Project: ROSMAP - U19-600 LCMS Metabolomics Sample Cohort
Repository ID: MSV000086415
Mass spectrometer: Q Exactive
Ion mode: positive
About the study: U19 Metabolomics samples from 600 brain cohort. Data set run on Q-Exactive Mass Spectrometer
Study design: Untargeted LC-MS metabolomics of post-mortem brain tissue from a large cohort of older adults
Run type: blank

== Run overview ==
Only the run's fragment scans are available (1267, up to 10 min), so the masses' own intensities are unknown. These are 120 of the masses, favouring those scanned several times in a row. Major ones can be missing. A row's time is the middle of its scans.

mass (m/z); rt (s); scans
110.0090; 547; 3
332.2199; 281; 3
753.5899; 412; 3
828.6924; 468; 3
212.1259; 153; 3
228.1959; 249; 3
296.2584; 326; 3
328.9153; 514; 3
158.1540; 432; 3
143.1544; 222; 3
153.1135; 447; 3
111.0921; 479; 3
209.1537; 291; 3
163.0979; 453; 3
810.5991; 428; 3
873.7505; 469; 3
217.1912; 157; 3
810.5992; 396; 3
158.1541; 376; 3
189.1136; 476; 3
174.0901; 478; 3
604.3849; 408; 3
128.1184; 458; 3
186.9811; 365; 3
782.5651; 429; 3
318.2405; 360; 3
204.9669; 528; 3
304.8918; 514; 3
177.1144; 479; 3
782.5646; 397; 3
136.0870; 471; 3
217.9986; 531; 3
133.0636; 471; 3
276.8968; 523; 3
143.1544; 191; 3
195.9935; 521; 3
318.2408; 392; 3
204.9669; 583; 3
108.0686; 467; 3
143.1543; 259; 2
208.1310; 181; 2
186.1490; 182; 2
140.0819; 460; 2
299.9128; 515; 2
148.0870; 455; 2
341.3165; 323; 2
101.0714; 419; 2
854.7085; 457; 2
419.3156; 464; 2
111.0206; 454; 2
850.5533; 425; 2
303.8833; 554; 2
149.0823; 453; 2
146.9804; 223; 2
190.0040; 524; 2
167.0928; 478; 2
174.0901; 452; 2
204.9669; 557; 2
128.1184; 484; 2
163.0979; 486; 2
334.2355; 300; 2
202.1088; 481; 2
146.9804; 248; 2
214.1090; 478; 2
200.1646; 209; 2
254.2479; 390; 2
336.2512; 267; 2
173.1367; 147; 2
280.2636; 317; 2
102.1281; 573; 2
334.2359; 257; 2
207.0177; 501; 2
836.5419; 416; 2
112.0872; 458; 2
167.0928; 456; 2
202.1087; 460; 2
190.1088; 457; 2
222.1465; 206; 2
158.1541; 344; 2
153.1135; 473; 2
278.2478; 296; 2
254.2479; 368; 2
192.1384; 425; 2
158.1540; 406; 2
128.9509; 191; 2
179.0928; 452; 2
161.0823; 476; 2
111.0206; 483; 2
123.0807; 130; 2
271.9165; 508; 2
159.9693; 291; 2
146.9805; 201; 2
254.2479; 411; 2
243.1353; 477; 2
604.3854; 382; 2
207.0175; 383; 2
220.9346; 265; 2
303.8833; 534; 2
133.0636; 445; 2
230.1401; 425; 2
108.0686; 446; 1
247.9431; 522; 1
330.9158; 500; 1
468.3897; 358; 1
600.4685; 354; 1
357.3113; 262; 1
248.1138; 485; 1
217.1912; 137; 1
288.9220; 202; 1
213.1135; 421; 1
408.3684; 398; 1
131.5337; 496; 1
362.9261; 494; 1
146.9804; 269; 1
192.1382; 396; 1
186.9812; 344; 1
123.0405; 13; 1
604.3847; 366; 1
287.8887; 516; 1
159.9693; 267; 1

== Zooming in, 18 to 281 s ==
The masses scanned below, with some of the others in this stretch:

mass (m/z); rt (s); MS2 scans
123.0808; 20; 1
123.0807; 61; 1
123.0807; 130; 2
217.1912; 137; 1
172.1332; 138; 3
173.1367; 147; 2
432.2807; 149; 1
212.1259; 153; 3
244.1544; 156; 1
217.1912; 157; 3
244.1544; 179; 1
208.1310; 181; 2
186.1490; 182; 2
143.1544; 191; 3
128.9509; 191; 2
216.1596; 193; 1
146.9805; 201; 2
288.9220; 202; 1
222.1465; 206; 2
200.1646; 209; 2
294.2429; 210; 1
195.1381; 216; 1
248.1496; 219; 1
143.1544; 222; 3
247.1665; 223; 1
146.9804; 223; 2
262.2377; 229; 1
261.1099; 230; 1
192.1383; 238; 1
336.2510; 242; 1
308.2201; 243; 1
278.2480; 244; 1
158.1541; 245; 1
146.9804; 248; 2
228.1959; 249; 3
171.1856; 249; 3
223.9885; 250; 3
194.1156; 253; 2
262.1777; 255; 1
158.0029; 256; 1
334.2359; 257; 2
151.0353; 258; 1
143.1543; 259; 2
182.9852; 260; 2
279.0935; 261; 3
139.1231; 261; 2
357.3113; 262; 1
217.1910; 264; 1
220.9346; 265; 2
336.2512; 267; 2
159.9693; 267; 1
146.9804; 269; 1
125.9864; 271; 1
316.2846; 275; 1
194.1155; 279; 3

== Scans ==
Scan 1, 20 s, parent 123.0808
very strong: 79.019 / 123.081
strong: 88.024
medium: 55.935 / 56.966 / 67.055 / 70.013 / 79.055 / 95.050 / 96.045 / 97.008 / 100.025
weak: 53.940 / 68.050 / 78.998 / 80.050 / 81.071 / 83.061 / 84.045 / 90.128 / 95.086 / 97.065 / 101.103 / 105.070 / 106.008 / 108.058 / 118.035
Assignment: Ion C8H11O+, likely [M+H]+ of C8H10O; structure open. Estimated probability 0.94.
Peaks:
  123.081 = C8H11O+ precursor
  105.070 = C8H9+
  97.065 = C6H9O+
  95.086 = C7H11+
  95.050 = C6H7O+
  81.071 = C6H9+
  79.055 = C6H7+
  79.019 = C5H3O+
  67.055 = C5H7+

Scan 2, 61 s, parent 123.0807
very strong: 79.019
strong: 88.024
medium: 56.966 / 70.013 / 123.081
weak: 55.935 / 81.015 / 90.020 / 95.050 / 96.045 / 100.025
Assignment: Ion C8H11O+, likely [M+H]+ of C8H10O; structure open. Estimated probability 0.97.
Peaks:
  123.081 = C8H11O+ precursor
  95.050 = C6H7O+
  79.019 = C5H3O+

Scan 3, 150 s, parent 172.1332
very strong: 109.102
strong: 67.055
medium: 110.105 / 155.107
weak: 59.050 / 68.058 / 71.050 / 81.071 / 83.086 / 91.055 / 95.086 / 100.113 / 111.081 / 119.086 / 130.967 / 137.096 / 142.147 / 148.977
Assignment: Composition C9H18NO2+; not identified further. Estimated probability 1.00.
Peaks:
  155.107 = C9H15O2+
  137.096 = C9H13O+
  119.086 = C9H11+
  111.081 = C7H11O+
  109.102 = C8H13+
  95.086 = C7H11+
  83.086 = C6H11+
  81.071 = C6H9+
  67.055 = C5H7+
  59.050 = C3H7O+

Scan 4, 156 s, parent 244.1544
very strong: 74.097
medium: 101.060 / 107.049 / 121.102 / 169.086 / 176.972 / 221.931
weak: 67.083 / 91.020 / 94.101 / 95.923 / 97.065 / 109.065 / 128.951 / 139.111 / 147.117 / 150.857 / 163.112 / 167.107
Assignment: Composition C12H22NO4+; not identified further. Estimated probability 1.00.
Peaks:
  169.086 = C9H13O3+
  167.107 = C10H15O2+
  163.112 = C11H15O+
  147.117 = C11H15+
  139.111 = C9H15O+
  121.102 = C9H13+
  109.065 = C7H9O+
  107.049 = C7H7O+
  101.060 = C5H9O2+
  97.065 = C6H9O+

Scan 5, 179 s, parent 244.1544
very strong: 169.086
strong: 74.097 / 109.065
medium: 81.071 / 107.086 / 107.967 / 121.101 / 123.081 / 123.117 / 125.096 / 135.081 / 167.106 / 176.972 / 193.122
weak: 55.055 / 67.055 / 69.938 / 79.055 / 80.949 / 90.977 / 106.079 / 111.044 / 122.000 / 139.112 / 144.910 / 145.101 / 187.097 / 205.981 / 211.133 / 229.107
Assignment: Composition C12H22NO4+; not identified further. Estimated probability 0.99.
Peaks:
  187.097 = C9H15O4+
  169.086 = C9H13O3+
  167.106 = C10H15O2+
  145.101 = C11H13+
  139.112 = C9H15O+
  135.081 = C9H11O+
  125.096 = C8H13O+
  123.117 = C9H15+
  123.081 = C8H11O+
  121.101 = C9H13+
  111.044 = C6H7O2+
  109.065 = C7H9O+
  107.086 = C8H11+
  81.071 = C6H9+
  79.055 = C6H7+
  67.055 = C5H7+
  55.055 = C4H7+

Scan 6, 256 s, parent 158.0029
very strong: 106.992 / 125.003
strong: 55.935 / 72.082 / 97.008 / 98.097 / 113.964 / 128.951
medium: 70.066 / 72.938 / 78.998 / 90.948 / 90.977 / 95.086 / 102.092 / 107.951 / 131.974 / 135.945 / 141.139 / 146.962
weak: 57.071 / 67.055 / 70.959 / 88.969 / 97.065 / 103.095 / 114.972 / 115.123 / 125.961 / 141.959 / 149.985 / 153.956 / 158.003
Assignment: No confident match or formula.

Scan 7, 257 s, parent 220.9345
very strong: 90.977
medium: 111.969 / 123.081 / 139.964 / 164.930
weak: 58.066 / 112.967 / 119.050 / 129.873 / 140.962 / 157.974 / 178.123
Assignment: Likely inorganic or metal-containing ion. Estimated probability 0.80.

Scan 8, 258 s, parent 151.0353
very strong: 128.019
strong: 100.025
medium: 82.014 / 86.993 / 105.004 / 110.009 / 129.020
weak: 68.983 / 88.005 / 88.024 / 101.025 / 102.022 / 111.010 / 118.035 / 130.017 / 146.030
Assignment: Likely magnesium adduct ion: MgC5H7N2O2+. Estimated probability 0.79.

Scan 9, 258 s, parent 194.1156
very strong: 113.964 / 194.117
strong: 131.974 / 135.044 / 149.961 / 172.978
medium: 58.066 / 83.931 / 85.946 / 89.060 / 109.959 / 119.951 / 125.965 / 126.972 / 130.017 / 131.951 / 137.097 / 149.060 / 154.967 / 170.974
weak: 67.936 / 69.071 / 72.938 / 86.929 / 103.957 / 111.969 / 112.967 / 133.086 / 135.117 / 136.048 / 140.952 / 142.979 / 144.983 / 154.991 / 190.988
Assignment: Likely inorganic or metal-containing ion. A better scan would help confirm this. Estimated probability 0.78.

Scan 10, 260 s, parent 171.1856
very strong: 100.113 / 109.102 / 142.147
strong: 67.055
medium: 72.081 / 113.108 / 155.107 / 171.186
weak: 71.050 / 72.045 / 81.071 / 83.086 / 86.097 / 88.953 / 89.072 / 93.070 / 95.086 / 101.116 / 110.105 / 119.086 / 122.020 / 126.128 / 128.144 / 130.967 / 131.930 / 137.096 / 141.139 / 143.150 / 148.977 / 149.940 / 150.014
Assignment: Ion C10H23N2+, likely [M+H]+ of C10H22N2; structure open. Estimated probability 0.84.
Peaks:
  171.186 = C10H23N2+ precursor
  128.144 = C8H18N+
  113.108 = C6H13N2+
  100.113 = C6H14N+
  86.097 = C5H12N+
  83.086 = C6H11+
  72.081 = C4H10N+
  67.055 = C5H7+

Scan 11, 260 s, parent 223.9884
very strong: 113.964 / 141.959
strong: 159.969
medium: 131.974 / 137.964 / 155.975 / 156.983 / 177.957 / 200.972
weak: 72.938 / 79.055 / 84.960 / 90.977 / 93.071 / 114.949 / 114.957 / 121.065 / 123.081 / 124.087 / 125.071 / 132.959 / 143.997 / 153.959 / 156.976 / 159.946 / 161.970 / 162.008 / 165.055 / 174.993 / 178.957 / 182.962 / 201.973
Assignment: Likely inorganic or metal-containing ion. Estimated probability 0.80.

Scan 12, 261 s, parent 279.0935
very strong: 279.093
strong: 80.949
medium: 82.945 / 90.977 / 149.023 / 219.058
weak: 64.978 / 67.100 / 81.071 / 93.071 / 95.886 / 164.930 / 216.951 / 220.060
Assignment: Composition C18H16OP+; not identified further. A better scan would help confirm this. Much of the strong signal is not assigned to this ion.

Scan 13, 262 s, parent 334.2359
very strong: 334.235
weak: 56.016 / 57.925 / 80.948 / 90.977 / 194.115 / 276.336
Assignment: Tentative composition C18H33NNaO3+. A better scan would help confirm this.

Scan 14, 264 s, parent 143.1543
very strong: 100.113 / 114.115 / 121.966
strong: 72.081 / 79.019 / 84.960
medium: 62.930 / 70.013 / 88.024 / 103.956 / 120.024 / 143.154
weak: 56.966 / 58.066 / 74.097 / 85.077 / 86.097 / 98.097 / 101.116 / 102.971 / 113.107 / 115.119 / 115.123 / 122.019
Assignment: Ion C8H19N2+, likely [M+H]+ of C8H18N2; structure open.

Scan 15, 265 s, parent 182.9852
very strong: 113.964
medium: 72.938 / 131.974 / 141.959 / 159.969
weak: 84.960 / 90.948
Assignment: Likely inorganic or metal-containing ion. Estimated probability 0.80.

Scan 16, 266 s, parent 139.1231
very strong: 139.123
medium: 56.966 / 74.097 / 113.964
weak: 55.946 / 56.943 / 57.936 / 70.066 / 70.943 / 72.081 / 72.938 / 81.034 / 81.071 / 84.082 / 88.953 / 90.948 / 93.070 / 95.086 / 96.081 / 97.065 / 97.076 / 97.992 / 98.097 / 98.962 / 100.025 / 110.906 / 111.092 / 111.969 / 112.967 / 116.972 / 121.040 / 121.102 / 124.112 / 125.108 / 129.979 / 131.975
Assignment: Tentative composition C8H15N2+. The call may need more than this one scan.

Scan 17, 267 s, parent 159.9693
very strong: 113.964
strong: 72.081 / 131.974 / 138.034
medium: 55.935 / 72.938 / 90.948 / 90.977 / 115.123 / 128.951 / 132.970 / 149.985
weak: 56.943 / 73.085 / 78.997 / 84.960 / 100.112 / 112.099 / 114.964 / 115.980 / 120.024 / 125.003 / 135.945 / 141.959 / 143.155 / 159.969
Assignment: Likely inorganic or metal-containing ion. Estimated probability 0.80.

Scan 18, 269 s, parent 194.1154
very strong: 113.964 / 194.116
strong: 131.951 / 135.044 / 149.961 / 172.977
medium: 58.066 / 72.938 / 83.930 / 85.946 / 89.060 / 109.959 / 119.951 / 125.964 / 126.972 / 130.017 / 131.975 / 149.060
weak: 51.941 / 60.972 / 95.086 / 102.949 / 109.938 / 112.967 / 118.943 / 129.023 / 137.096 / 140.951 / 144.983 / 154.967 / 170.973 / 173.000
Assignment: Likely inorganic or metal-containing ion. A better scan would help confirm this. Estimated probability 0.78.

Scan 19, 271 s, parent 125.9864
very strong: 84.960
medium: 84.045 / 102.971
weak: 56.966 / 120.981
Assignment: Likely calcium adduct ion: CaC3H4NO2+. Estimated probability 0.65.

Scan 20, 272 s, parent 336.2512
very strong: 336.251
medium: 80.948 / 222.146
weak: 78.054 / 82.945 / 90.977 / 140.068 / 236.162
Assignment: Tentative composition C18H35NNaO3+. A better scan would help confirm this.

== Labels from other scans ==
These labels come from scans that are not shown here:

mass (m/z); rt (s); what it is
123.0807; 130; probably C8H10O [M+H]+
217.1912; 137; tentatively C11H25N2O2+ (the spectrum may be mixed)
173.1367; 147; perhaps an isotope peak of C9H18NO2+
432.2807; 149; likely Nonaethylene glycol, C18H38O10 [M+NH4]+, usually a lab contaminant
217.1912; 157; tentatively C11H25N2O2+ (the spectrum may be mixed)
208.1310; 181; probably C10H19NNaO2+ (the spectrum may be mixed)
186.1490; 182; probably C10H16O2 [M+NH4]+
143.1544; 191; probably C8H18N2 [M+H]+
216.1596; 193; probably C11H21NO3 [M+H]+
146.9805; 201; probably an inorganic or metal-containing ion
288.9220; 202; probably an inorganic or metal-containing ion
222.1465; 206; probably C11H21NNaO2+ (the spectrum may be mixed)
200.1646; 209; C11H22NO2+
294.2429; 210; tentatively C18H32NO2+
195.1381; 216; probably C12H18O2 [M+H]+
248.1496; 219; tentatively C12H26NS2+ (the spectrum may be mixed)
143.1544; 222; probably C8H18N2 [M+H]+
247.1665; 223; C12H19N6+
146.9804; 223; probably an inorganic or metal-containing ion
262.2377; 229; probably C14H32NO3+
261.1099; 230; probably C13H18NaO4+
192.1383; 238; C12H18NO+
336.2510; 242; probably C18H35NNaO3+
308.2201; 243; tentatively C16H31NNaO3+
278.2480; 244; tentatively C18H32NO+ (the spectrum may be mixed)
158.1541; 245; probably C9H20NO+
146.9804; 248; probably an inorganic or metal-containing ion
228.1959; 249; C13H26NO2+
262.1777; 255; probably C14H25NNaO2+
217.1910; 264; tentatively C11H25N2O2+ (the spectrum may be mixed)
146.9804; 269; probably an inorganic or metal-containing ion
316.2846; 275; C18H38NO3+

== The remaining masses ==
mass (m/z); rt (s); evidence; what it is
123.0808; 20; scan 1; probably C8H10O [M+H]+
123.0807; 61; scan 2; probably C8H10O [M+H]+
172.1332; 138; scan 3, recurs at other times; C9H18NO2+ (perhaps background, or a peak's tail)
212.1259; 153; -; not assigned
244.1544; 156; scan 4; C12H22NO4+
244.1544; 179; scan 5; C12H22NO4+
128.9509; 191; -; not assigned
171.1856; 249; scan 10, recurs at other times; probably C10H22N2 [M+H]+ (perhaps background, or a peak's tail)
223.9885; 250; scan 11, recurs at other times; probably an inorganic or metal-containing ion (perhaps background, or a peak's tail)
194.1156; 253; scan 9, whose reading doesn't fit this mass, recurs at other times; not assigned (perhaps background, or a peak's tail)
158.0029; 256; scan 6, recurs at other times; not assigned (perhaps background, or a peak's tail)
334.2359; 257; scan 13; tentatively C18H33NNaO3+
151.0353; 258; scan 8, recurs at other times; probably a magnesium adduct ion (perhaps background, or a peak's tail)
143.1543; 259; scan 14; probably C8H18N2 [M+H]+
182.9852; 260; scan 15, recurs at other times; probably an inorganic or metal-containing ion (perhaps background, or a peak's tail)
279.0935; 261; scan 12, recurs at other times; probably C18H16OP+ (the spectrum may be mixed) (perhaps background, or a peak's tail)
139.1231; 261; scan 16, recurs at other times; tentatively C8H15N2+ (perhaps background, or a peak's tail)
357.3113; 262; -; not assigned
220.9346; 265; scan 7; probably an inorganic or metal-containing ion
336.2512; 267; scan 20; tentatively C18H35NNaO3+
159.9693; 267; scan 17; probably an inorganic or metal-containing ion
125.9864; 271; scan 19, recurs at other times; probably a calcium adduct ion (perhaps background, or a peak's tail)
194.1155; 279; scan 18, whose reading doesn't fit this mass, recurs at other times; not assigned (perhaps background, or a peak's tail)